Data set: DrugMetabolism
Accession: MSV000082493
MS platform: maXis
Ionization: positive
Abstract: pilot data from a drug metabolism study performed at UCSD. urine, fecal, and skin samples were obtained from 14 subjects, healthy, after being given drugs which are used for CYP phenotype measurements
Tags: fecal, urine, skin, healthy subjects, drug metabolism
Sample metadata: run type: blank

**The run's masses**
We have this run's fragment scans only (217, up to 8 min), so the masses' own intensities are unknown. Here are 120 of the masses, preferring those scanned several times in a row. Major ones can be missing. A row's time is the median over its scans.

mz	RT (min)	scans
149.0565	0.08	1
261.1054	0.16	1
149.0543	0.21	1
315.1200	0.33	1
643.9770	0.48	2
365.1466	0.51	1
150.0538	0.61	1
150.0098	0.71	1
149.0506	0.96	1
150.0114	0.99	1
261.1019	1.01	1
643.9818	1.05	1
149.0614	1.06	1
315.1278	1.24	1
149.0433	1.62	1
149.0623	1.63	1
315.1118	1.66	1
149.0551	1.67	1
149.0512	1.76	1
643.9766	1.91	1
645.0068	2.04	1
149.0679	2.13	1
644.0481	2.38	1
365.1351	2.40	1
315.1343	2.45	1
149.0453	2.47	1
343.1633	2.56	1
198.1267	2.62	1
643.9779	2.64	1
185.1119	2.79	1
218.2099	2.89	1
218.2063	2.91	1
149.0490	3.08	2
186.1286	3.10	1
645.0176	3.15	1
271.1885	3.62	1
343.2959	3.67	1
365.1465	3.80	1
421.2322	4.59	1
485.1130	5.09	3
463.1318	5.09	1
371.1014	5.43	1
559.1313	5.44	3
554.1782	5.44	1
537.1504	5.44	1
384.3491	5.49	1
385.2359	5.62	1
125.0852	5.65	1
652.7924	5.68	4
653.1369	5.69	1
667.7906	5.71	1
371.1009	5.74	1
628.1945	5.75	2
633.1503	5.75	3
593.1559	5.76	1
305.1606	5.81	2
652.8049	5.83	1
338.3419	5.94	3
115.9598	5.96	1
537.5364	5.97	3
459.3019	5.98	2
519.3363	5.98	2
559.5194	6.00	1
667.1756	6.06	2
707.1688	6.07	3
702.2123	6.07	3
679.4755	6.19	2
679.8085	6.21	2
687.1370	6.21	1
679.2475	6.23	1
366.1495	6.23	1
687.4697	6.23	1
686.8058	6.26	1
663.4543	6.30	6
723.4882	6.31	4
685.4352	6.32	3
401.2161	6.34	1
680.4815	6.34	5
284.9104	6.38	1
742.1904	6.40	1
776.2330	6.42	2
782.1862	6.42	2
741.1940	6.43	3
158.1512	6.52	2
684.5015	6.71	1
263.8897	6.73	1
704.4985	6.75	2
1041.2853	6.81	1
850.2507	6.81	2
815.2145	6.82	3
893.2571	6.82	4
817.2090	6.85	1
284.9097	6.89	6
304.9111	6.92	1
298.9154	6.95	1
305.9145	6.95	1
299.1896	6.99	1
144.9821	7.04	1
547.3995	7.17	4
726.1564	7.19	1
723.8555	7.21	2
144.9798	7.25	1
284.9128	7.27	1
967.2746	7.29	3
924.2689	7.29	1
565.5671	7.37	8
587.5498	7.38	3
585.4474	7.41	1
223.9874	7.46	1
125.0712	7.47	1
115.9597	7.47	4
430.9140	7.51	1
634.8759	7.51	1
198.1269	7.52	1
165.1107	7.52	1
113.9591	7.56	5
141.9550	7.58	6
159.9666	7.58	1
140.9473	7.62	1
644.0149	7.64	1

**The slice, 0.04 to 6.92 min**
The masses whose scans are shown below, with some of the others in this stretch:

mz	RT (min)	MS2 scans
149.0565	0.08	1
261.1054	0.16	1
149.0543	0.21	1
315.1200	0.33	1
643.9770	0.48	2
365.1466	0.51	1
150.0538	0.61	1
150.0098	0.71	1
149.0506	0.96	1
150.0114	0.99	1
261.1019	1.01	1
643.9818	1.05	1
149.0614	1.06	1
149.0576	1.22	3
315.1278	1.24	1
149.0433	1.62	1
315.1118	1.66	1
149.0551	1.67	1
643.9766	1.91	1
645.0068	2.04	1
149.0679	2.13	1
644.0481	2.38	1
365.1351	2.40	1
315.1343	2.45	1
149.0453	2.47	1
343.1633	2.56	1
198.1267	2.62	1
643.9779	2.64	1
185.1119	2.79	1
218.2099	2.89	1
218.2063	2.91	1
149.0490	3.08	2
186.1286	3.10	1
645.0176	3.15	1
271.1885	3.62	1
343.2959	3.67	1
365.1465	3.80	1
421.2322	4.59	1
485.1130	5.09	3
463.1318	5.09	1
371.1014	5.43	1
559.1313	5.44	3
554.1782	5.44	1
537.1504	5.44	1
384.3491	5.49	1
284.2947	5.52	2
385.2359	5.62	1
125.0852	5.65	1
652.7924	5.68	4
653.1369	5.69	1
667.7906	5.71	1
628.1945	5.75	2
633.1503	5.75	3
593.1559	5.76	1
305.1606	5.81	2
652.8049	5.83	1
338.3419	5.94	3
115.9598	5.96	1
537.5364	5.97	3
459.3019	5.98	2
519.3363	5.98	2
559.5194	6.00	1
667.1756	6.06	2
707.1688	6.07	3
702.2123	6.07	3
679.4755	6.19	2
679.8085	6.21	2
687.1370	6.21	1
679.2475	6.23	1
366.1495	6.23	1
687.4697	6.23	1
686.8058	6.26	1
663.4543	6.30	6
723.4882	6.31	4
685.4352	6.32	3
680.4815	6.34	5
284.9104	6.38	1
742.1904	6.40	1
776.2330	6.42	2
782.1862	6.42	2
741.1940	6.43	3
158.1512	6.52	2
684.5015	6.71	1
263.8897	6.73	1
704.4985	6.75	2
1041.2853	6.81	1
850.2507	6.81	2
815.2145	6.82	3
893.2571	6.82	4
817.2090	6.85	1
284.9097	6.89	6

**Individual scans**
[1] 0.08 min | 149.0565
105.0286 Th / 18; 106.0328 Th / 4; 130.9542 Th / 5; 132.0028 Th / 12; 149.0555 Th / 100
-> Ion formula probably C7H10NaO2+. A better scan would help confirm this.

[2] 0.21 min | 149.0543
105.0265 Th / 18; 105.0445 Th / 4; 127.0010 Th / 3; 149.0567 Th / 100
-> Ion formula probably C4H9N2O4+. A better scan would help confirm this.

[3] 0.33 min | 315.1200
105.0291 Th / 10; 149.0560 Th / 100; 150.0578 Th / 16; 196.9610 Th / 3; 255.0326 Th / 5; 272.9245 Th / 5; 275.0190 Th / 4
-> Ion formula probably C18H19O5+. A better scan would help confirm this. Some main peaks are unassigned, so the spectrum may be mixed.

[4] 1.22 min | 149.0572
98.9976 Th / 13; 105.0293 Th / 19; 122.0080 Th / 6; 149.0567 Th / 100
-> Ion formula probably C7H10NaO2+.
Peaks: 149.0567 C7H10NaO2+ precursor; 105.0293 C5H6NaO+ (loss of C2H4O)

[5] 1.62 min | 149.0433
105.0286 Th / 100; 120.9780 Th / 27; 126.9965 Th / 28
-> Ion formula probably C4H6N4NaO+.

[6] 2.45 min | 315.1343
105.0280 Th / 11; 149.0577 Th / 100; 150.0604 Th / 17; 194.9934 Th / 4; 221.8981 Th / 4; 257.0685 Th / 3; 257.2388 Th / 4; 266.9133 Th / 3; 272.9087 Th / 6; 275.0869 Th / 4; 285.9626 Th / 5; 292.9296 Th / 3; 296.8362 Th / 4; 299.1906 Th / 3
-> Formula candidates: C17H19N2O4+ 0.35. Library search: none.

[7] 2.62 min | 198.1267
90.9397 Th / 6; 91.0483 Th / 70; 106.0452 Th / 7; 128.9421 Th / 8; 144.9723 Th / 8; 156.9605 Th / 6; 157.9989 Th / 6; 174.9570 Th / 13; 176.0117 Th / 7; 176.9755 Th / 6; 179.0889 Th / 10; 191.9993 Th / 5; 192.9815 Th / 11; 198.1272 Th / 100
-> Composition C14H16N+; not identified further. A better scan would help confirm this.

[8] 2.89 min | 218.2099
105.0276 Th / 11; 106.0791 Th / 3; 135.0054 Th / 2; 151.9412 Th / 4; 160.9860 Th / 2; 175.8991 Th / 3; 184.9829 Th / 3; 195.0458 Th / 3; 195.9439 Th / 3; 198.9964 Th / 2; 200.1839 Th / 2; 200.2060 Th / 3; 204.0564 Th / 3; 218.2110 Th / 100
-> Ion formula probably C12H28NO2+. A better scan would help confirm this.

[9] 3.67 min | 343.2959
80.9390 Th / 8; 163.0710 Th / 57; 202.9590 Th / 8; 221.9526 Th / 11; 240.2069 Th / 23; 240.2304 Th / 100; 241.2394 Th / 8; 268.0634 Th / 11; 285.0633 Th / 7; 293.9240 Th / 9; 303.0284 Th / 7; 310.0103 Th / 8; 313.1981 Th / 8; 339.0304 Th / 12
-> Ion formula probably C19H39N2O3+.
Peaks: 240.2304 C15H30NO+ (loss of C4H9NO2)

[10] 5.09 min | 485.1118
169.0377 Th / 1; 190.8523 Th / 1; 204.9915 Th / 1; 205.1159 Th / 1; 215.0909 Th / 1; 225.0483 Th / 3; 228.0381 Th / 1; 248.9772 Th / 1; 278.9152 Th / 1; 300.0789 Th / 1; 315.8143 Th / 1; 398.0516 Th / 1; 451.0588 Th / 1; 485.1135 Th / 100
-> Ion formula probably C23H21F3N2NaO3S+. Another ion of the same compound would help confirm this.

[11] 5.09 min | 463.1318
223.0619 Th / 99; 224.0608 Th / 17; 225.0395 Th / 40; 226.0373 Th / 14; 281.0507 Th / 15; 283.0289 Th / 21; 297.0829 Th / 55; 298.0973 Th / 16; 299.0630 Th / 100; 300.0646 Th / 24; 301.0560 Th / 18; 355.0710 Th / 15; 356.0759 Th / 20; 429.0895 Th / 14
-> Formula candidates: C16H23N4O12+ 0.10. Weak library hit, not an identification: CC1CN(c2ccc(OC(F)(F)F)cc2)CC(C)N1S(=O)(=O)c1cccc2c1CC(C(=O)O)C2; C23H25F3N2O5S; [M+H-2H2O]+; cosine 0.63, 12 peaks.

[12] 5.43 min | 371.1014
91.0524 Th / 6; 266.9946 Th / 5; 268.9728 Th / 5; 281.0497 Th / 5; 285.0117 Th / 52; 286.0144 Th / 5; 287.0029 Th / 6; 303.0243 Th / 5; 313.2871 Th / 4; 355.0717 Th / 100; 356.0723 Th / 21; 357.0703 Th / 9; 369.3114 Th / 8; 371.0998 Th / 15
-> Likely siloxane background ion.

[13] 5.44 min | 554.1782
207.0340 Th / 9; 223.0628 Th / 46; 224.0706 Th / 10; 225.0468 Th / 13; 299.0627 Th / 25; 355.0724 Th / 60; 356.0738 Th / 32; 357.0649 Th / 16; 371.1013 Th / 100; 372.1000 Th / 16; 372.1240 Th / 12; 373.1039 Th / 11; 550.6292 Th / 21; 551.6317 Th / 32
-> Likely siloxane background ion.

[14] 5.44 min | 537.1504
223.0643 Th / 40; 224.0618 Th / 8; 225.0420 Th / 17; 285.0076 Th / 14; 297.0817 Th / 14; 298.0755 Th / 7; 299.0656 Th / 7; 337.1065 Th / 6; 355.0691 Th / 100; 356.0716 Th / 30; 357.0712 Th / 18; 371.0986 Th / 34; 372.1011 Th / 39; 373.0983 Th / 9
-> Likely siloxane background ion.

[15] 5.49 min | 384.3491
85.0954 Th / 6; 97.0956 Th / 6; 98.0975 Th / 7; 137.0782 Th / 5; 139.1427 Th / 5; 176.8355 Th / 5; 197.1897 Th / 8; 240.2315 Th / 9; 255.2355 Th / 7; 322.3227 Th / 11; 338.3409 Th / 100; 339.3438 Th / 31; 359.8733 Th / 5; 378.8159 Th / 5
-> Ion formula probably C23H46NO3+.
Peaks: 338.3409 C22H44NO+ (loss of CH2O2); 240.2315 C15H30NO+ (loss of C8H16O2); 197.1897 C13H25O+ (loss of C10H21NO2); 98.0975 C6H12N+

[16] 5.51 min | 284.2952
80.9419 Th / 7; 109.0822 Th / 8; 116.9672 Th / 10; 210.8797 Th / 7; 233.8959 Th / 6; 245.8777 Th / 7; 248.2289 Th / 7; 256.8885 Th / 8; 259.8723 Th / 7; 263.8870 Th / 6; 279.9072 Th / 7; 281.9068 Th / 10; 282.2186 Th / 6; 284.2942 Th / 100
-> Ion formula probably C18H38NO+.

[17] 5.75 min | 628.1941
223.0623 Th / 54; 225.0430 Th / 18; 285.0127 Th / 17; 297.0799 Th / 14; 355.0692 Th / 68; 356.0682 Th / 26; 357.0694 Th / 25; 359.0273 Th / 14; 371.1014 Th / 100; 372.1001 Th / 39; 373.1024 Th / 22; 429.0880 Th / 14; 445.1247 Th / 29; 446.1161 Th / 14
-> Likely siloxane background ion.

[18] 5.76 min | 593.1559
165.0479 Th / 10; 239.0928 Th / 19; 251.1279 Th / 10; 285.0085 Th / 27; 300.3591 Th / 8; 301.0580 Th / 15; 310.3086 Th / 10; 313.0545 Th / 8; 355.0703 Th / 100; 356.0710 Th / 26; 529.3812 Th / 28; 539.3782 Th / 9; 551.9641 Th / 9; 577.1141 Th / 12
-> Likely siloxane background ion. A better scan would help confirm this.

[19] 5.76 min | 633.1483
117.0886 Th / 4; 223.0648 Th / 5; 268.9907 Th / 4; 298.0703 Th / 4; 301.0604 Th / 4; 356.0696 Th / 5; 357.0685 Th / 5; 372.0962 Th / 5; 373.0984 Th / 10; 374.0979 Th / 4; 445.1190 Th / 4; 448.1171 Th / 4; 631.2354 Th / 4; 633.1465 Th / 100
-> Ion formula probably C27H30NaO16+. A better scan would help confirm this.
Peaks: 633.1465 C27H30NaO16+ precursor; 373.0984 C12H21O13+

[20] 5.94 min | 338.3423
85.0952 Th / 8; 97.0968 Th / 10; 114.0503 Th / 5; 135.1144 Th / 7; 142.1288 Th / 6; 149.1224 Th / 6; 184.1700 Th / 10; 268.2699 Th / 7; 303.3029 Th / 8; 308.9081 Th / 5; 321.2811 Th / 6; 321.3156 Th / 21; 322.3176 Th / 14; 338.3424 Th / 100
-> A weak lead: FA 22:1 amide, C22H43NO, [M+H]+.

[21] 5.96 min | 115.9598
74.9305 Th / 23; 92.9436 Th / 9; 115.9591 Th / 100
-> Likely inorganic or metal-containing ion. A better scan would help confirm this.

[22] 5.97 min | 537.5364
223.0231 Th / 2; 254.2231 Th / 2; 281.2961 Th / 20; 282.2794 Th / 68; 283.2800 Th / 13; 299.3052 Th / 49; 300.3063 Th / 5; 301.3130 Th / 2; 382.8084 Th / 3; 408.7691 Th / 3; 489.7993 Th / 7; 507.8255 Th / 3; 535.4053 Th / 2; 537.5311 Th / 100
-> Tentatively N-[2-(hexadecanoylamino)ethyl]hexadecanamide, CCCCCCCCCCCCCCCC(=O)NCCNC(=O)CCCCCCCCCCCCCCC or a related isomer (C34H68N2O2, [M+H]+). Likely class: Fatty Acyls. A better scan would help confirm this.
Peaks: 537.5311 C34H69N2O2+ precursor; 299.3052 C18H39N2O+; 282.2794 C18H36NO+; 281.2961 C18H37N2+

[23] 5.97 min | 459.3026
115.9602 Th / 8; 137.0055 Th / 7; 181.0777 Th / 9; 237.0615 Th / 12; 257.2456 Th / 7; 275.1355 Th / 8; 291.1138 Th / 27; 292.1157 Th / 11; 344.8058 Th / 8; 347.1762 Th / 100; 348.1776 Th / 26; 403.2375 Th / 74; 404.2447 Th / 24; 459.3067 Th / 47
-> Ion C28H44O3P+, likely [M+H]+ of C28H43O3P; structure open. Likely class: Benzene and substituted derivatives. A better scan would help confirm this.
Possible structures for C28H43O3P [M+H]+ (probability): bis(2,4-ditert-butylphenyl) hydrogen phosphite, CC(C)(C)c1ccc(OP(O)Oc2ccc(C(C)(C)C)cc2C(C)(C)C)c(C(C)(C)C)c1, p=0.44; bis(3,5-ditert-butylphenyl) hydrogen phosphite, CC(C)(C)c1cc(OP(O)Oc2cc(C(C)(C)C)cc(C(C)(C)C)c2)cc(C(C)(C)C)c1, p=0.03; bis(3,4-ditert-butylphenyl) hydrogen phosphite, CC(C)(C)c1ccc(OP(O)Oc2ccc(C(C)(C)C)c(C(C)(C)C)c2)cc1C(C)(C)C, p=0.03; something else, p=0.50
Peaks: 403.2375 C24H36O3P+ (loss of C4H8); 347.1762 C20H28O3P+ (loss of C8H16); 291.1138 C16H20O3P+ (loss of C12H24)

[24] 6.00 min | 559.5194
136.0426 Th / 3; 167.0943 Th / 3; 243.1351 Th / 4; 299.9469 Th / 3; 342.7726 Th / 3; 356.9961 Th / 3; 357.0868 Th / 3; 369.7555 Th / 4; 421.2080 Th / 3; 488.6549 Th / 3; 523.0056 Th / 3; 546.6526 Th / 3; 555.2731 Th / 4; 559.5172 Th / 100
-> Comes out with scan 22, and the two masses fit one molecule, C34H68N2O2, as [M+H]+ there and [M+Na]+ here. So this ion is probably C34H68N2NaO2+.

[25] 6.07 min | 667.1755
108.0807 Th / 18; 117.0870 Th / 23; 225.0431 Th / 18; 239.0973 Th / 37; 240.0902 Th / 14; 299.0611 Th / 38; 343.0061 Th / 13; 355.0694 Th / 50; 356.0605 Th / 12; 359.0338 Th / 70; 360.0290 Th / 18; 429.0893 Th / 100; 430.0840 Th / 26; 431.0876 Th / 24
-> Likely siloxane background ion. A better scan would help confirm this.

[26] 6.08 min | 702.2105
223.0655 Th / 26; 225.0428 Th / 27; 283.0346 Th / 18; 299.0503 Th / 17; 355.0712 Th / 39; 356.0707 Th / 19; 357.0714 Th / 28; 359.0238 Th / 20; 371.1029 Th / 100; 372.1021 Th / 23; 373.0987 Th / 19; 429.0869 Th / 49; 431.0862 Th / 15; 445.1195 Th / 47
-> Likely siloxane background ion. A better scan would help confirm this.

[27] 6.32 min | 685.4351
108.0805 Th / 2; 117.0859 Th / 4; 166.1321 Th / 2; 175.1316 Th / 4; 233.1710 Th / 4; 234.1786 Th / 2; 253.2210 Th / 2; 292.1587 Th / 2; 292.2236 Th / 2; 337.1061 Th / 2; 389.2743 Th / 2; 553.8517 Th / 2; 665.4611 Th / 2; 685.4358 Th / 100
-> Composition C42H63NaO4P+; not identified further. Another ion of the same compound would help confirm this.

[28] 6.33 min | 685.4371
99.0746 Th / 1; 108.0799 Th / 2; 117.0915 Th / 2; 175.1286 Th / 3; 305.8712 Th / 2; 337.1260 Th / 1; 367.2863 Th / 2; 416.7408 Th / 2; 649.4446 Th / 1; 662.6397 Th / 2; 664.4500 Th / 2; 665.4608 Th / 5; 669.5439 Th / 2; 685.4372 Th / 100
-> Composition C42H63NaO4P+; not identified further. Another ion of the same compound would help confirm this.

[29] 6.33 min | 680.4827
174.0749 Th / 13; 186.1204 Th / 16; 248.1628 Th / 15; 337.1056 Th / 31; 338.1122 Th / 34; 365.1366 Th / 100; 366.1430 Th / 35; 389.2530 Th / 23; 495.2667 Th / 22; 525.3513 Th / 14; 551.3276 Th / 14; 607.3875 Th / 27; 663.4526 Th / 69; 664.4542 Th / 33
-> Ion formula probably C42H67NO4P+. A better scan would help confirm this.

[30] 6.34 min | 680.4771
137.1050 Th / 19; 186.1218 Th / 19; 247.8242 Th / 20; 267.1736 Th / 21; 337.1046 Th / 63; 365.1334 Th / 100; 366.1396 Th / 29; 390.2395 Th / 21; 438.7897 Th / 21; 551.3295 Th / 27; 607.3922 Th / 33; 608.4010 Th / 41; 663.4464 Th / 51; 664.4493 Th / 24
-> Ion formula probably C42H67NO4P+. A better scan would help confirm this.

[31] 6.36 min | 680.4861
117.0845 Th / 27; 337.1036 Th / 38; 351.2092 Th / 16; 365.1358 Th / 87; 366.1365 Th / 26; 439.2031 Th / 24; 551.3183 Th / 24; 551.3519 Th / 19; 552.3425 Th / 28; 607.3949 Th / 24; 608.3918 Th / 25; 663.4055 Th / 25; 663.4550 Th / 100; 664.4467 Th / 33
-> Ion formula probably C42H67NO4P+. A better scan would help confirm this.

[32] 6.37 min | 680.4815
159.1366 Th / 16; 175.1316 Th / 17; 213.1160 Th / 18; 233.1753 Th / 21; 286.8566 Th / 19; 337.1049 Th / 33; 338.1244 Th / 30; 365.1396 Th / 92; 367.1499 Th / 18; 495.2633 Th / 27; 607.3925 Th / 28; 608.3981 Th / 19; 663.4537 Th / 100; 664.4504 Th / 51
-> Ion formula probably C42H67NO4P+. A better scan would help confirm this.

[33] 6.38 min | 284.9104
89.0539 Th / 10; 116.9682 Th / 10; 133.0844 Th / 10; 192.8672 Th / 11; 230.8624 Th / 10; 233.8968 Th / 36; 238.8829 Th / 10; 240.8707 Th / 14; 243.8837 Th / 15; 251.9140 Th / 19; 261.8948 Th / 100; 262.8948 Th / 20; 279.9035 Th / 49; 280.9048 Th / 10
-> Likely inorganic or metal-containing ion.

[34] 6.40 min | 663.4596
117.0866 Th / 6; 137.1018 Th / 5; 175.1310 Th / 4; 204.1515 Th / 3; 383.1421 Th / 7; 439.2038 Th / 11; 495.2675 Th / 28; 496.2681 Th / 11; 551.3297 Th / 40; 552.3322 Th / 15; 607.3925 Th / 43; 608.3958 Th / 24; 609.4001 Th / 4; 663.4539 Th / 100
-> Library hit: Tris(2,4-di-tert-butylphenyl)phosphate; C42H63O4P; [M+H]+; CC(C)(C)c1ccc(OP(=O)(Oc2ccc(C(C)(C)C)cc2C(C)(C)C)Oc2ccc(C(C)(C)C)cc2C(C)(C)C)c(C(C)(C)C)c1. Belongs to Organic acids and derivatives / Organic phosphoric acids and derivatives.
Peaks: 663.4539 C42H64O4P+ precursor; 607.3925 C38H56O4P+ (loss of C4H8); 551.3297 C34H48O4P+ (loss of C8H16); 495.2675 C30H40O4P+ (loss of C12H24); 439.2038 C26H32O4P+; 383.1421 C22H24O4P+

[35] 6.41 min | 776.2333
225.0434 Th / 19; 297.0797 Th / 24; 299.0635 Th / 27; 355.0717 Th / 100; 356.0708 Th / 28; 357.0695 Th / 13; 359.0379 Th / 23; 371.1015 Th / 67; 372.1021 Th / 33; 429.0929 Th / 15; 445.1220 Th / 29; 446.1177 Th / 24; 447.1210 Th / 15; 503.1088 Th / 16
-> Likely siloxane background ion. A better scan would help confirm this.

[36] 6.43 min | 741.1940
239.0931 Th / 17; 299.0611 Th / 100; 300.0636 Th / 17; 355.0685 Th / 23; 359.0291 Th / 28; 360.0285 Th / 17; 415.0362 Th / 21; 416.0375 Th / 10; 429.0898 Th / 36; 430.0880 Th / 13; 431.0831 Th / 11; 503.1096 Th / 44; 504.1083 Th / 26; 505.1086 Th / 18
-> Likely siloxane background ion.

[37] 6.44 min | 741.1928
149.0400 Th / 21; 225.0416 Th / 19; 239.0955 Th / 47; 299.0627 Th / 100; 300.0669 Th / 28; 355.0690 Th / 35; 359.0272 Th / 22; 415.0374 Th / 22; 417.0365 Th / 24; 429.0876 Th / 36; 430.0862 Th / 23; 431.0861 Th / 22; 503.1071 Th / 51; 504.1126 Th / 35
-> Likely siloxane background ion.

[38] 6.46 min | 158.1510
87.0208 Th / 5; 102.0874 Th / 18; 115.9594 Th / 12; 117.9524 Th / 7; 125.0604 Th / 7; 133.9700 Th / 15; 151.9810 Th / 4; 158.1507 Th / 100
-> Likely inorganic or metal-containing ion. A better scan would help confirm this.

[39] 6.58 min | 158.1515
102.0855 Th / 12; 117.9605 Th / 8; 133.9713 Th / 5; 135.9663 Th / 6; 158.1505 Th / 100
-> Likely inorganic or metal-containing ion. A better scan would help confirm this.

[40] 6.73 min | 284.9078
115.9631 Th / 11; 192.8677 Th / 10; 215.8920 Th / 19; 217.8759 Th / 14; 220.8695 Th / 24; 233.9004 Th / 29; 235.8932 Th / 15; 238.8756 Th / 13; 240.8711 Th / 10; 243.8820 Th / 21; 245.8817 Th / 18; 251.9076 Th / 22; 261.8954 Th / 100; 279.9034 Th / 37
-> Likely inorganic or metal-containing ion. A better scan would help confirm this.

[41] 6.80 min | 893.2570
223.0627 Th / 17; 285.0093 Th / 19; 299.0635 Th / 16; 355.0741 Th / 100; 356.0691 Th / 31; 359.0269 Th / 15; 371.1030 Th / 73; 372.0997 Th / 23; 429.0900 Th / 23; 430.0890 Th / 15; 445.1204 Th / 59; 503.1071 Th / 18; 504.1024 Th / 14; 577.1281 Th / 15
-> Likely siloxane background ion. A better scan would help confirm this.

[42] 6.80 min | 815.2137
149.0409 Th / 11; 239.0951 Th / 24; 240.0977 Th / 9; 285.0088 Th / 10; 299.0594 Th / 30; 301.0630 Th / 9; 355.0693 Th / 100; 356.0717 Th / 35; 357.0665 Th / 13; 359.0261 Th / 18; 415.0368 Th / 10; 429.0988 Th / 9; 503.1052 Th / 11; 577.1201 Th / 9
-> Likely siloxane background ion.

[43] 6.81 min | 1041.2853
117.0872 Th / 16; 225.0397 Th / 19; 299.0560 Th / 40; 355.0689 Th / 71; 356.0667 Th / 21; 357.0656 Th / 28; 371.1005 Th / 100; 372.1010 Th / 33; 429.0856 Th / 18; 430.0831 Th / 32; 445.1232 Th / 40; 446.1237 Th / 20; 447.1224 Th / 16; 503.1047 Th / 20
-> Likely siloxane background ion. A better scan would help confirm this.

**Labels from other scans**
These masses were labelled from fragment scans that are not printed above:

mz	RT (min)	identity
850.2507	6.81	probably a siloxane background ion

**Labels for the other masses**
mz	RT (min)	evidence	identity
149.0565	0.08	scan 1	tentatively C7H10NaO2+
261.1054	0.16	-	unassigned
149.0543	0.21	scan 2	tentatively C4H9N2O4+
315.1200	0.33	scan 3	tentatively C18H19O5+ (the spectrum may be mixed)
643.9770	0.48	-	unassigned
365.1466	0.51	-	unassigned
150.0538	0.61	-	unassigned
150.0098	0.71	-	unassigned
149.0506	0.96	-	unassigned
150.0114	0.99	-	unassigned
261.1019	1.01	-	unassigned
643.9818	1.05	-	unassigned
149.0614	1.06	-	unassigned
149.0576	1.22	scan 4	tentatively C7H10NaO2+
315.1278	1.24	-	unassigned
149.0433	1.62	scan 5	tentatively C4H6N4NaO+
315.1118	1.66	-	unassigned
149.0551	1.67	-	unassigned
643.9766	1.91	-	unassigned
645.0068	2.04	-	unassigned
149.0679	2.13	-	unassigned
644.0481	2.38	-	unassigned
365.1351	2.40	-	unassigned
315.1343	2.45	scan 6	unassigned
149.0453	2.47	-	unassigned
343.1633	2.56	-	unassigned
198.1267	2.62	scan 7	probably C14H16N+
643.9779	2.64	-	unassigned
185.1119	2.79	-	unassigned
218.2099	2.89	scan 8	tentatively C12H28NO2+
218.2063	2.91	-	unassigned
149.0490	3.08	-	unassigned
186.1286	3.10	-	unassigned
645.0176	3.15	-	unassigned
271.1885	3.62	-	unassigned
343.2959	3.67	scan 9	tentatively C19H39N2O3+
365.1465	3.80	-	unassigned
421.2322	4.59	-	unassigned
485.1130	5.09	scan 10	tentatively C23H21F3N2NaO3S+
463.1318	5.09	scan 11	unassigned
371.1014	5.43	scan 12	probably a siloxane background ion
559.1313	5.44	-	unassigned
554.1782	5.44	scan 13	probably a siloxane background ion
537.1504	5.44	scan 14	probably a siloxane background ion
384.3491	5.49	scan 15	tentatively C23H46NO3+
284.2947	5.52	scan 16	tentatively C18H38NO+
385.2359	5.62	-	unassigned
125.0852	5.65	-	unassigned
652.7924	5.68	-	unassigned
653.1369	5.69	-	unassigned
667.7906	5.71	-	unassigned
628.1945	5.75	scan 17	probably a siloxane background ion
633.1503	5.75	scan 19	tentatively C27H30NaO16+
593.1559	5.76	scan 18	probably a siloxane background ion
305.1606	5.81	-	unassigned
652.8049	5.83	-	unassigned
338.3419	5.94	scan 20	tentatively FA 22:1 amide, C22H43NO [M+H]+, usually a lab contaminant
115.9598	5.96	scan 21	probably an inorganic or metal-containing ion
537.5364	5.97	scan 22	tentatively N-[2-(hexadecanoylamino)ethyl]hexadecanamide or an isomer, C34H68N2O2 [M+H]+, usually a lab contaminant
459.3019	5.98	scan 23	probably C28H43O3P [M+H]+
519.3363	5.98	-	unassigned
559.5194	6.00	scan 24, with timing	probably [M+Na]+ of the molecule that gives 537.5364 (tentatively N-[2-(hexadecanoylamino)ethyl]hexadecanamide or an isomer), usually a lab contaminant
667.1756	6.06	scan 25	probably a siloxane background ion
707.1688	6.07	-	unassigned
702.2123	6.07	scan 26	probably a siloxane background ion
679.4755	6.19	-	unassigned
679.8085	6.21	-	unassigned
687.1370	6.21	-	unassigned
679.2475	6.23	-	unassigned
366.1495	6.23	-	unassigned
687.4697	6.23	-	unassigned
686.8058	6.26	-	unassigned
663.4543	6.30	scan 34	putatively Tris(2,4-di-tert-butylphenyl)phosphate, C42H63O4P [M+H]+, usually a lab contaminant
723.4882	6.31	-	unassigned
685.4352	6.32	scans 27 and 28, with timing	probably [M+Na]+ of the molecule that gives 663.4543 (putatively Tris(2,4-di-tert-butylphenyl)phosphate), usually a lab contaminant
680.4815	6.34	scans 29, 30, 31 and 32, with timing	probably [M+NH4]+ of the molecule that gives 663.4543 (putatively Tris(2,4-di-tert-butylphenyl)phosphate), usually a lab contaminant
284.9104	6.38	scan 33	probably an inorganic or metal-containing ion
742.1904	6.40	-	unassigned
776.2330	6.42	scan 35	probably a siloxane background ion
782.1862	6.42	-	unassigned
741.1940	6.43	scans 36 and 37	probably a siloxane background ion
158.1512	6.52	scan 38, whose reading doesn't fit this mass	unassigned
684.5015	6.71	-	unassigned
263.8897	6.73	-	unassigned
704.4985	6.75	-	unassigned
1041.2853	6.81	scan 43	probably a siloxane background ion
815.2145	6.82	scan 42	probably a siloxane background ion
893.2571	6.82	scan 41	probably a siloxane background ion
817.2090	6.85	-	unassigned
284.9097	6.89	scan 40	probably an inorganic or metal-containing ion

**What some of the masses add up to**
- At 5.97 min, 2 masses probably come from one molecule, tentatively N-[2-(hexadecanoylamino)ethyl]hexadecanamide or an isomer (C34H68N2O2), usually a lab contaminant: 537.5364 [M+H]+ and 559.5194 [M+Na]+.
- At 6.30 min, 3 masses probably come from one molecule, putatively Tris(2,4-di-tert-butylphenyl)phosphate (C42H63O4P), usually a lab contaminant: 663.4543 [M+H]+, 685.4352 [M+Na]+ and 680.4815 [M+NH4]+.